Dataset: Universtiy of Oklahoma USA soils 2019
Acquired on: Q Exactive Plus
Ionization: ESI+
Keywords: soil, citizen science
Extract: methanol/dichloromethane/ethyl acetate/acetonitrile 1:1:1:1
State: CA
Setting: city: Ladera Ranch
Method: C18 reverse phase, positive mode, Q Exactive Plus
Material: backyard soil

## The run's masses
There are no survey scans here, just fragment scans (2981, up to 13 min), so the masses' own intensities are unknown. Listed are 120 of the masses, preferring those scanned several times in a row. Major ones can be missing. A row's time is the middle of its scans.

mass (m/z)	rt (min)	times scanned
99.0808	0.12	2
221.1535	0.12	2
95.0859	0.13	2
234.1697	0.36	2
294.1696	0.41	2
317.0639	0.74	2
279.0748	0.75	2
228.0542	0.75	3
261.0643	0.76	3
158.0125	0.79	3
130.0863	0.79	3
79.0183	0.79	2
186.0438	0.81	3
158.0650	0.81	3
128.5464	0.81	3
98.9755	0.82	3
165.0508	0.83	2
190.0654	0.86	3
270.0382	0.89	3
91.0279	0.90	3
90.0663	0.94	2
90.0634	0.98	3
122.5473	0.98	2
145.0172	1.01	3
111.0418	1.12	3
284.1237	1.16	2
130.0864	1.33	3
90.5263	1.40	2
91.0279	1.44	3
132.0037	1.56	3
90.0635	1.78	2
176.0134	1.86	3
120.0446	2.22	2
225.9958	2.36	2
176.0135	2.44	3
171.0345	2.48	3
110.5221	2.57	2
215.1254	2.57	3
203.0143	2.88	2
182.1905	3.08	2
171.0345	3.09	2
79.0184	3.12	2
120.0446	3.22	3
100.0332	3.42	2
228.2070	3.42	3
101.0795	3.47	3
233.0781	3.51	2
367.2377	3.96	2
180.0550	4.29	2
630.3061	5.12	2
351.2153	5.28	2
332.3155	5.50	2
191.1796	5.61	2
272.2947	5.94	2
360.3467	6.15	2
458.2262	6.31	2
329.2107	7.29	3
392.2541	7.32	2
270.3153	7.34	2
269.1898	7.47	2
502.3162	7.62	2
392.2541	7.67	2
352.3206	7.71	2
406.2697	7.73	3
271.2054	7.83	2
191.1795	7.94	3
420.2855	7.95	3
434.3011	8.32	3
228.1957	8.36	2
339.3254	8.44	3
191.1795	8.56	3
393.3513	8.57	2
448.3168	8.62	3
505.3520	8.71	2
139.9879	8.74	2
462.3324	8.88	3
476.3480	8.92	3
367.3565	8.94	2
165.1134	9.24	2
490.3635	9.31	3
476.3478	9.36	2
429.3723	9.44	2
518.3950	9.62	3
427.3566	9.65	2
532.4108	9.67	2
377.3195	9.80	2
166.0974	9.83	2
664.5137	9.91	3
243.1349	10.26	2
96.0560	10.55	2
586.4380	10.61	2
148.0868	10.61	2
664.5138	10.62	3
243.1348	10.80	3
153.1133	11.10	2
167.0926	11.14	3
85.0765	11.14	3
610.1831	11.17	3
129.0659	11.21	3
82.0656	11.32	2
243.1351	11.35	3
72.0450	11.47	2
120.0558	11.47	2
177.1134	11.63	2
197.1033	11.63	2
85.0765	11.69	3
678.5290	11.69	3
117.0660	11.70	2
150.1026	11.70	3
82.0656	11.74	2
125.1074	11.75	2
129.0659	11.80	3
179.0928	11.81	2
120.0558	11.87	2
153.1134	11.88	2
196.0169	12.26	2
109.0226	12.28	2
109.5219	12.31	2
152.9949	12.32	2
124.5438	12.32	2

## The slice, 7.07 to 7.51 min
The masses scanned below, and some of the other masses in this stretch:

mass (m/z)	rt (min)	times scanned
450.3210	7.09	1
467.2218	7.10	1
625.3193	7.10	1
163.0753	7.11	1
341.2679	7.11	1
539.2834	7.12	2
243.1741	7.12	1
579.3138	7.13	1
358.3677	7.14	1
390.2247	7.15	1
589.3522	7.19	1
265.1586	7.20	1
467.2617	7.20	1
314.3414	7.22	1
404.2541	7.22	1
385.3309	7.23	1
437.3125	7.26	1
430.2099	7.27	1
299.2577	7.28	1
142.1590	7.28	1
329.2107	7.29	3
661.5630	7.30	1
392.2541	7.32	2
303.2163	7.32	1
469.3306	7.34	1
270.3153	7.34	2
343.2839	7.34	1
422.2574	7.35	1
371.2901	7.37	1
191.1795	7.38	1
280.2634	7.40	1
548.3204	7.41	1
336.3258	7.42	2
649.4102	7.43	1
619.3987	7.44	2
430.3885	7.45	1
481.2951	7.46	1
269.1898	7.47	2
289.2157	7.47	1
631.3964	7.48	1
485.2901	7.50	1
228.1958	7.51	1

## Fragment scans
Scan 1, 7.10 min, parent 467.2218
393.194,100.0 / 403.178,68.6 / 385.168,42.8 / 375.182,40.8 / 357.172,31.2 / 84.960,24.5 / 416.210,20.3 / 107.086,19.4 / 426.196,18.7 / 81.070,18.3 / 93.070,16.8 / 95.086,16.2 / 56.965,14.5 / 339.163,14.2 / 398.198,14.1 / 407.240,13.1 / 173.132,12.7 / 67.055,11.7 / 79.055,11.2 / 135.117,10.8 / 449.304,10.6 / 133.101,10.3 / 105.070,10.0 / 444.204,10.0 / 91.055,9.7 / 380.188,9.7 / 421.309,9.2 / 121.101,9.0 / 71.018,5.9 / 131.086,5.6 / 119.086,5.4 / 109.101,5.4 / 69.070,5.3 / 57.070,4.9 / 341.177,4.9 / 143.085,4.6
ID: Low-mass fragments fit 173.132 C13H17+, 107.086 C8H11+, 95.086 C7H11+, 93.070 C7H9+, 81.070 C6H9+.

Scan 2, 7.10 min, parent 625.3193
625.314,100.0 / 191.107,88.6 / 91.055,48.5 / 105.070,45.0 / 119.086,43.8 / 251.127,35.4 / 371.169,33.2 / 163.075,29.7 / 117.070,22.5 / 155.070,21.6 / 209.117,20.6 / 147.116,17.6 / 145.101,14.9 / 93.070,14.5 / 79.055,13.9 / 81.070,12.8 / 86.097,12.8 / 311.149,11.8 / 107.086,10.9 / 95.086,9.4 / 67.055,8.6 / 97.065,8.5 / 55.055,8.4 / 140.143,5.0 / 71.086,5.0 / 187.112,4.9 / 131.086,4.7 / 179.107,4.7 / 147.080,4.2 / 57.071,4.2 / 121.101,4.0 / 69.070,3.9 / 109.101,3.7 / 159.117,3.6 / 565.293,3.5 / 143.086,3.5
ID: Low-mass fragments fit 155.070 C8H11O3+, 119.086 C9H11+, 117.070 C9H9+, 105.070 C8H9+, 91.055 C7H7+. Often a marker: 91.055 (benzyl or tropylium); isomers are possible.

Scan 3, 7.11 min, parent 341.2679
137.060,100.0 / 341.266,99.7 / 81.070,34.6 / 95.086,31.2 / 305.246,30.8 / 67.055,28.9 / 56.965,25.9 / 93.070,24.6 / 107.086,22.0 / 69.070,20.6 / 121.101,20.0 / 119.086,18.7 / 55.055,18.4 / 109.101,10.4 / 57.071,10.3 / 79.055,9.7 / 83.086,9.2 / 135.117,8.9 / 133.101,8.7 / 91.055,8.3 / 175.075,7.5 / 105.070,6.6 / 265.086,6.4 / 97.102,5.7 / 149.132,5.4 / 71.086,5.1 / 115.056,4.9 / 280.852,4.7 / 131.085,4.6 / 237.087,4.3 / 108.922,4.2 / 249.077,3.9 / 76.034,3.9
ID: Low-mass fragments fit 107.086 C8H11+, 95.086 C7H11+, 93.070 C7H9+, 81.070 C6H9+, 67.055 C5H7+. Formula candidates: C20H37O4+, score 0.76. The first would be C20H36O4 as [M+H]+. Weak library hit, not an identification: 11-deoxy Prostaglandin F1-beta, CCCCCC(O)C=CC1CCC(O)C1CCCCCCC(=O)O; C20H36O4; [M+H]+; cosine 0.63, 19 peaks.

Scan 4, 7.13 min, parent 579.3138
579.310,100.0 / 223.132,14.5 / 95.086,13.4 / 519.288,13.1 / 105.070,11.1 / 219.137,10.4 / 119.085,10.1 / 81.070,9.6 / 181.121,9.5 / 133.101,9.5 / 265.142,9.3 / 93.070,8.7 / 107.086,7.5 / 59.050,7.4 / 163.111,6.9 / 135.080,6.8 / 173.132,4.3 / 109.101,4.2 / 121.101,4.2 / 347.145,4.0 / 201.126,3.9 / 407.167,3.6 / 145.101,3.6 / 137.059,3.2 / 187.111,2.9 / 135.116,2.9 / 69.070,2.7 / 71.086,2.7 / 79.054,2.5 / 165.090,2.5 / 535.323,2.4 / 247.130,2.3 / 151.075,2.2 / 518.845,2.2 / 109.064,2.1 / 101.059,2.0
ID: Low-mass fragments fit 133.101 C10H13+, 119.085 C9H11+, 105.070 C8H9+, 95.086 C7H11+, 81.070 C6H9+.

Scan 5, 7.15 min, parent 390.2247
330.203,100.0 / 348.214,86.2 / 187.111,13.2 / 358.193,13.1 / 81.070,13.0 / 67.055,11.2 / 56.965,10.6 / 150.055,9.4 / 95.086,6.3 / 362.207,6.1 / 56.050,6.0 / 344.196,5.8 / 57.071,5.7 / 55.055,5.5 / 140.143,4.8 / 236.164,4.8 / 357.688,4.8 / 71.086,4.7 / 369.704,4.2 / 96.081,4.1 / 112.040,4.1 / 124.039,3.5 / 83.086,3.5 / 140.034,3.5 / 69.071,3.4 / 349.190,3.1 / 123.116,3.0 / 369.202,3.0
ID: Precursor loses C2H2O to 348.214, C2H4O2 to 330.203. Low-mass fragments fit 95.086 C7H11+, 81.070 C6H9+, 67.055 C5H7+, 57.071 C4H9+, 55.055 C4H7+.

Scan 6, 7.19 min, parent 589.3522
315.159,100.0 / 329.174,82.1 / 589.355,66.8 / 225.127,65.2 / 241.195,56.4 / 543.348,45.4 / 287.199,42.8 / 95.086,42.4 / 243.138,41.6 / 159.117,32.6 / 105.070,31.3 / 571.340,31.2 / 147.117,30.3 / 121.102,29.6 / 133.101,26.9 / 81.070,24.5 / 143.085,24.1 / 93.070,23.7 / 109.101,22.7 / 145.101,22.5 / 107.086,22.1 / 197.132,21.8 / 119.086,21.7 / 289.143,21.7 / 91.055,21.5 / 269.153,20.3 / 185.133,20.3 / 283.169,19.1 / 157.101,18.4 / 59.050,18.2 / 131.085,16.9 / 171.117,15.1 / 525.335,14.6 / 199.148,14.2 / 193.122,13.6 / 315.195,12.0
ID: Precursor loses CH2O2 to 543.348. Ion formula probably C37H49O6+. Estimated probability 0.84.

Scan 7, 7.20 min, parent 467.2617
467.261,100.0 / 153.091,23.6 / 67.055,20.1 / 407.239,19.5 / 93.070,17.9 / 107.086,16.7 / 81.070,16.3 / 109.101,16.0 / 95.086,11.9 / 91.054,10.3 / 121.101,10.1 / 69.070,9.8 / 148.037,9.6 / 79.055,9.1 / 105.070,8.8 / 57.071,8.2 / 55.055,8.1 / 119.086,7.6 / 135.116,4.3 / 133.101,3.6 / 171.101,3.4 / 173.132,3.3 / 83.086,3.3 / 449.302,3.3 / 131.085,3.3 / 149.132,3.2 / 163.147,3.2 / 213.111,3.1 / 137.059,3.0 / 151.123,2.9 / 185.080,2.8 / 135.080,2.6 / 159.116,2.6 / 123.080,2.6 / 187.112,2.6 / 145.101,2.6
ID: Ion formula probably C23H40NaO8+. Estimated probability 0.51.

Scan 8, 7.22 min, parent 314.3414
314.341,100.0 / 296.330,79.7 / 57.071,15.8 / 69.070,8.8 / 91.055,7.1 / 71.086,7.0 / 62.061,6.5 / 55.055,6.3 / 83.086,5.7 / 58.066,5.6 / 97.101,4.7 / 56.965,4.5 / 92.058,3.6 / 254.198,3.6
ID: Precursor loses H2O to 296.330. Tentatively the lipid SPB 20:0;O (C20H43NO, [M+H]+). Estimated probability 0.65.

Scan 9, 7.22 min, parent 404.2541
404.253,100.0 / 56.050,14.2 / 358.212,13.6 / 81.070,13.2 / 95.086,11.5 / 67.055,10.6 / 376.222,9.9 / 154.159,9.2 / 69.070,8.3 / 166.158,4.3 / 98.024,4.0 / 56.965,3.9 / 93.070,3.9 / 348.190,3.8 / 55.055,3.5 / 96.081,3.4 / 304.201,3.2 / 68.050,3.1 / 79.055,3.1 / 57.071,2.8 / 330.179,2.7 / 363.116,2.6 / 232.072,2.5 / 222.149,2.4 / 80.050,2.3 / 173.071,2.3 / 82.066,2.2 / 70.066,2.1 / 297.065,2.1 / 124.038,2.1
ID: Precursor loses C2H6O to 358.212. Low-mass fragments fit 154.159 C10H20N+, 95.086 C7H11+, 81.070 C6H9+, 67.055 C5H7+, 56.050 C3H6N+. Formula candidates: C22H34N3O4+, score 0.52. The first would be C22H33N3O4 as [M+H]+.

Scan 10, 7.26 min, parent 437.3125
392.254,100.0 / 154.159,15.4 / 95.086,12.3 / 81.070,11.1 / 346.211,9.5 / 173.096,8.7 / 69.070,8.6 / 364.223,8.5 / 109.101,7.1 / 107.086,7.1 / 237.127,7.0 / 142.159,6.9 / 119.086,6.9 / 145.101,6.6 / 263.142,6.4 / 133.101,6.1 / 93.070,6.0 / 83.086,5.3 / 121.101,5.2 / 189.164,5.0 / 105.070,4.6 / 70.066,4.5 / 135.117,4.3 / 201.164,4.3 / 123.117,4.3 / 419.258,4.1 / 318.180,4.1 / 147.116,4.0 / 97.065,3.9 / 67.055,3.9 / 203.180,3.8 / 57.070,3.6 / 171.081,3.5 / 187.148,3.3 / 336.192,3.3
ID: Low-mass fragments fit 154.159 C10H20N+, 109.101 C8H13+, 95.086 C7H11+, 81.070 C6H9+, 69.070 C5H9+. Formula candidates: C23H41N4O4+, score 0.28.

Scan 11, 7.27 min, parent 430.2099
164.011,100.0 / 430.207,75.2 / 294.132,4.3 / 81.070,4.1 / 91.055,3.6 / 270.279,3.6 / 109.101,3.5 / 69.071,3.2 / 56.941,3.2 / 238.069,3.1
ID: Formula candidates: C17H36NO9S+, score 0.10.

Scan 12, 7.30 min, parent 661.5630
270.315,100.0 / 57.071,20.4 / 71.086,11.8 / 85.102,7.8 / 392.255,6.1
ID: Low-mass fragments fit 85.102 C6H13+, 71.086 C5H11+, 57.071 C4H9+.

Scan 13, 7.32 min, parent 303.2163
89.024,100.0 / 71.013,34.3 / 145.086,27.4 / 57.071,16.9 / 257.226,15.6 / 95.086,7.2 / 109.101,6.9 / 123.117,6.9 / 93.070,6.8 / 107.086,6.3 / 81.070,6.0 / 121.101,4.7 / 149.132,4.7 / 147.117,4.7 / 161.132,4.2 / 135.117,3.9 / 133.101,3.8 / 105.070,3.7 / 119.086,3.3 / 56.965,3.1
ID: [M+H]+ of C16H30O5; best candidate, uncertain: dibutyl 2-butoxybutanedioate, CCCCOC(=O)CC(OCCCC)C(=O)OCCCC. Estimated probability 0.55.
Structure candidates for C16H30O5 [M+H]+, most likely first: dibutyl 2-butoxybutanedioate, CCCCOC(=O)CC(OCCCC)C(=O)OCCCC: 0.55; bis(2-methylpropyl) 2-(2-methylpropoxy)butanedioate, CC(C)COC(=O)CC(OCC(C)C)C(=O)OCC(C)C: 0.09; none of these: 0.36

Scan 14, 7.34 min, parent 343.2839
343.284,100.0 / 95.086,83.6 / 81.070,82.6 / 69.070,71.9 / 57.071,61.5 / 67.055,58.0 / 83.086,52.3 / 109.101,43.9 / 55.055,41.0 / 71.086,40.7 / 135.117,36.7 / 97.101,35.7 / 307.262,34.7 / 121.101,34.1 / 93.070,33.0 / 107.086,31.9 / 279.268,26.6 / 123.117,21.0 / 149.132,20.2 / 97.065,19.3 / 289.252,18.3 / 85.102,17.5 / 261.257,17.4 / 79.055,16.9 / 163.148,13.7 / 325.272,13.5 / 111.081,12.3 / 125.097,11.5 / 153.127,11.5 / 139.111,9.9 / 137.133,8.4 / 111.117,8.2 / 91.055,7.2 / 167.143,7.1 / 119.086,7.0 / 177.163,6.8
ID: Precursor loses 2 H2O to 307.262, 3 H2O to 289.252, CH2O2 + H2O to 279.268. Tentatively Eicosanedioic acid, O=C(O)CCCCCCCCCCCCCCCCCCC(=O)O or a related isomer (C20H38O4, [M+H]+). Estimated probability 0.51.
Structure candidates for C20H38O4 [M+H]+, most likely first: Eicosanedioic acid, O=C(O)CCCCCCCCCCCCCCCCCCC(=O)O: 0.42; none of these: 0.58

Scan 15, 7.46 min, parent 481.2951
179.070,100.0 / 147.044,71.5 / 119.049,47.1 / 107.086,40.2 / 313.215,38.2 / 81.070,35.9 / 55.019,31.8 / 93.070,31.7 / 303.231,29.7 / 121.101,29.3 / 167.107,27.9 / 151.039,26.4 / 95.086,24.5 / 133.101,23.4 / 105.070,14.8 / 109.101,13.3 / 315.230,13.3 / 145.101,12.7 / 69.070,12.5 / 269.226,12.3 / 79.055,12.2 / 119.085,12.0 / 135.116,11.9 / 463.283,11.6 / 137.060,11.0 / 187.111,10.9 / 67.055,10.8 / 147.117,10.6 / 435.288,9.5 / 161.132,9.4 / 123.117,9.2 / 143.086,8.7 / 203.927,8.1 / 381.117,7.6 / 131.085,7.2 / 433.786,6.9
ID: The ion is best explained as C30H41O5+.

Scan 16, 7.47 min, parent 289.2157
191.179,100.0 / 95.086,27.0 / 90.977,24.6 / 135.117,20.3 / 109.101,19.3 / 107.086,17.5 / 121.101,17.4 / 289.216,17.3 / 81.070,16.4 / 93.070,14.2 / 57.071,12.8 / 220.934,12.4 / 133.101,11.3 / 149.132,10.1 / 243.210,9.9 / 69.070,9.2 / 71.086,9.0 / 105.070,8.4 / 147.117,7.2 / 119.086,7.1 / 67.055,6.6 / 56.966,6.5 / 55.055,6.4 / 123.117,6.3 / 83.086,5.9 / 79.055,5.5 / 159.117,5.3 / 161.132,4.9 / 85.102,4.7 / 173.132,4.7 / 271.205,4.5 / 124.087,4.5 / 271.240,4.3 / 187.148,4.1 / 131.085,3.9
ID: The ion is C19H29O2+. Estimated probability 1.00.

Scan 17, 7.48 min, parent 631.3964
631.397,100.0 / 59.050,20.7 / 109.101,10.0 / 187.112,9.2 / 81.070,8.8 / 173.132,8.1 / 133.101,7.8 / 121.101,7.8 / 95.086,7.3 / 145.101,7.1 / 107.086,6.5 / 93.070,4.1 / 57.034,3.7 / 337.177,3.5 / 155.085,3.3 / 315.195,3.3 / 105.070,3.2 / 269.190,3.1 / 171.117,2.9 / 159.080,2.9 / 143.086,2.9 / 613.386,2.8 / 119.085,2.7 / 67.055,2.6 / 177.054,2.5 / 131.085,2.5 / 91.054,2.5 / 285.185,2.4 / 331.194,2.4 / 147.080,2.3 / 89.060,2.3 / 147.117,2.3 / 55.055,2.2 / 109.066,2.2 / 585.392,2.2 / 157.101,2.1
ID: Precursor loses H2O to 613.386, CH2O2 to 585.392. Low-mass fragments fit 173.132 C13H17+, 133.101 C10H13+, 109.101 C8H13+, 81.070 C6H9+, 59.050 C3H7O+. Formula candidates: C33H60O9P+, score 0.49; C35H55N2O8+, score 0.37. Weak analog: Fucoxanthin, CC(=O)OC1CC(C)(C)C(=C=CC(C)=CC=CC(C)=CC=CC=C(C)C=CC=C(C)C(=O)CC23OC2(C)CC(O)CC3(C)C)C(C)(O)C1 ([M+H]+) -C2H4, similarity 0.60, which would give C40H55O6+.

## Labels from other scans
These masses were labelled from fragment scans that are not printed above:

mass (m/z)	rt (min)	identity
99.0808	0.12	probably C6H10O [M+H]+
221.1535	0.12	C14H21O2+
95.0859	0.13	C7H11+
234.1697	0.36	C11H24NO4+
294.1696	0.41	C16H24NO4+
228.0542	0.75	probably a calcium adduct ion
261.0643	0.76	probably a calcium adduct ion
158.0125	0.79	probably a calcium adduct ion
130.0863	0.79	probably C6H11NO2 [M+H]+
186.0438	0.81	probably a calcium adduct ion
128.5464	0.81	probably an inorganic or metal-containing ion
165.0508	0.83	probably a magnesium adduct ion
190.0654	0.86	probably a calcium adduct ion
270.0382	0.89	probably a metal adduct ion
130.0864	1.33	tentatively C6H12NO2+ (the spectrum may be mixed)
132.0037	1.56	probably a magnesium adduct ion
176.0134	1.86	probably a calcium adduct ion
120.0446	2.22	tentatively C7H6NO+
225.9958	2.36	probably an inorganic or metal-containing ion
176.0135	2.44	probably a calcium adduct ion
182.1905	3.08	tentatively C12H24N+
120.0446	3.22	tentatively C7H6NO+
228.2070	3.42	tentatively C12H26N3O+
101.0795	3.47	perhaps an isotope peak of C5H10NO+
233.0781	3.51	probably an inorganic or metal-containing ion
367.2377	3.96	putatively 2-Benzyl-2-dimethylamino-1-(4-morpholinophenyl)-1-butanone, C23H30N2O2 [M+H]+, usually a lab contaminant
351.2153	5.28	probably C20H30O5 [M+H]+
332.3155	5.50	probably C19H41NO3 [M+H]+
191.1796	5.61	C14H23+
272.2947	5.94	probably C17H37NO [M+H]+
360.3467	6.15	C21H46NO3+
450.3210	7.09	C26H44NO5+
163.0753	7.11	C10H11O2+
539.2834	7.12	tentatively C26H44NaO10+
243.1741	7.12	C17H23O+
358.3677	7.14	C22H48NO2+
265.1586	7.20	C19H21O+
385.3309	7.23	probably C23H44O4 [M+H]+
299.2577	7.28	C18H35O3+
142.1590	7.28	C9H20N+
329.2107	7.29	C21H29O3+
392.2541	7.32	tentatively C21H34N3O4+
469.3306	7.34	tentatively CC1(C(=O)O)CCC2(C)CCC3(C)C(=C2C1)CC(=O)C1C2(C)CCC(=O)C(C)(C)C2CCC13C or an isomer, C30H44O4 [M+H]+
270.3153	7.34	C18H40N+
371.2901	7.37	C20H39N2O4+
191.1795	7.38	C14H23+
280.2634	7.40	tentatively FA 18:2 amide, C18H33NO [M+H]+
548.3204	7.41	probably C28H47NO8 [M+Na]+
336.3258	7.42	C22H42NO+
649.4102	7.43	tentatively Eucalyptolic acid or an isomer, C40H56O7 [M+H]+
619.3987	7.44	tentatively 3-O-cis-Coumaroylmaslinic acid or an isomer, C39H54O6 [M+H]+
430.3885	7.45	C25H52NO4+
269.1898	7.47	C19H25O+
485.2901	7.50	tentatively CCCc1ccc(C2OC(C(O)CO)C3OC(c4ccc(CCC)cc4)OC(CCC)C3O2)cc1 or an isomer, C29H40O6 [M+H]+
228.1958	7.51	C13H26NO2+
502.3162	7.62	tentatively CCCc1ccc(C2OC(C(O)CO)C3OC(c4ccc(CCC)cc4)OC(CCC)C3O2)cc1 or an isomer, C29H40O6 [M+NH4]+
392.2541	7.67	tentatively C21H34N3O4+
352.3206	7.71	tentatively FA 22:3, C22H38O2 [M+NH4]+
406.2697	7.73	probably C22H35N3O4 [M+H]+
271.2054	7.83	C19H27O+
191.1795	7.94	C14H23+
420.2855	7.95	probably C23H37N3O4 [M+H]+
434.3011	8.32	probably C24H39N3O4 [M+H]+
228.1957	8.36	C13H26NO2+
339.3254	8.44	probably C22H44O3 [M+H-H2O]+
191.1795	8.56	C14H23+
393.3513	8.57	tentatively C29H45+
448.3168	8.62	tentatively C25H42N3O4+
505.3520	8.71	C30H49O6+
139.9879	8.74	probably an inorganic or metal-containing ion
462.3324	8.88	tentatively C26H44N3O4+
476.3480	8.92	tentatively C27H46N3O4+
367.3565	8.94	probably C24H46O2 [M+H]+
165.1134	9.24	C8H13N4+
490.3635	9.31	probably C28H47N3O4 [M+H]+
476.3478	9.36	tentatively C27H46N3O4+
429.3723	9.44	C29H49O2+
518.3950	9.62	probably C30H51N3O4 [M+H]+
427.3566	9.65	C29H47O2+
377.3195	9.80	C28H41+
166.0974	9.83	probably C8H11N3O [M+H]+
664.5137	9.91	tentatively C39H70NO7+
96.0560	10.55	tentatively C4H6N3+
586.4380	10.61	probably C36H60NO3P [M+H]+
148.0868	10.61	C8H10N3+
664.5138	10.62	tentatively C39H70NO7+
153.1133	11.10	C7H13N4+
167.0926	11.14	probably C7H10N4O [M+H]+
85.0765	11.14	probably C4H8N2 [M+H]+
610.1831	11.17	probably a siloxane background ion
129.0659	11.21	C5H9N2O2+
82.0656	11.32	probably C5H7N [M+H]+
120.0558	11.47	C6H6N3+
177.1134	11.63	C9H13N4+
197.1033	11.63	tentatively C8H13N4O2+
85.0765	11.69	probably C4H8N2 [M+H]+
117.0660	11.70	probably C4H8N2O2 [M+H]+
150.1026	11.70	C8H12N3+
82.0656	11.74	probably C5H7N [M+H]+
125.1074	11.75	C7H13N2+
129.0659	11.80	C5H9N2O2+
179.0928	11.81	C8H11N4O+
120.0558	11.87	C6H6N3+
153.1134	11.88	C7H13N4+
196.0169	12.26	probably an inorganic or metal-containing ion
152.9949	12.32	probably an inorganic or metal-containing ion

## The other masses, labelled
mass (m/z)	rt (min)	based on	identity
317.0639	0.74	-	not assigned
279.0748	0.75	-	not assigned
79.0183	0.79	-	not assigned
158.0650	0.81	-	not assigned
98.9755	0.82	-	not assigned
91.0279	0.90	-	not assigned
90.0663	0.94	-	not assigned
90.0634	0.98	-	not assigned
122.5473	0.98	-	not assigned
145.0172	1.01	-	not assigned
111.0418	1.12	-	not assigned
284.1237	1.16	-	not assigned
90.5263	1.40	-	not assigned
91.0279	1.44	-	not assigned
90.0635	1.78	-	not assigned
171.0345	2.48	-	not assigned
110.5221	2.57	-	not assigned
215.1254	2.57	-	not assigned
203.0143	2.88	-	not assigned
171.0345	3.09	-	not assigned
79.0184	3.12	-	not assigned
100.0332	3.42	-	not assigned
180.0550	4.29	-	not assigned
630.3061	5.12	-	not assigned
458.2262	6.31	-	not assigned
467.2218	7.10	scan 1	not assigned
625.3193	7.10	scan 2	not assigned
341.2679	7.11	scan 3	not assigned
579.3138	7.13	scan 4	not assigned
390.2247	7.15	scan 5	not assigned
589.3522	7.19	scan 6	tentatively C37H49O6+
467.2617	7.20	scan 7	tentatively C23H40NaO8+
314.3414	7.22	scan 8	tentatively SPB 20:0;O, C20H43NO [M+H]+
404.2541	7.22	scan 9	not assigned
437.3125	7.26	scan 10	not assigned
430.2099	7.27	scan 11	not assigned
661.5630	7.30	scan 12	not assigned
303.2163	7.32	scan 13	tentatively dibutyl 2-butoxybutanedioate, C16H30O5 [M+H]+, usually a lab contaminant
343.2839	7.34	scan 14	tentatively Eicosanedioic acid or an isomer, C20H38O4 [M+H]+
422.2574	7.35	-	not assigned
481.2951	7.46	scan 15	C30H41O5+
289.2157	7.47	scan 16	C19H29O2+
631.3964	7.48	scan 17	not assigned
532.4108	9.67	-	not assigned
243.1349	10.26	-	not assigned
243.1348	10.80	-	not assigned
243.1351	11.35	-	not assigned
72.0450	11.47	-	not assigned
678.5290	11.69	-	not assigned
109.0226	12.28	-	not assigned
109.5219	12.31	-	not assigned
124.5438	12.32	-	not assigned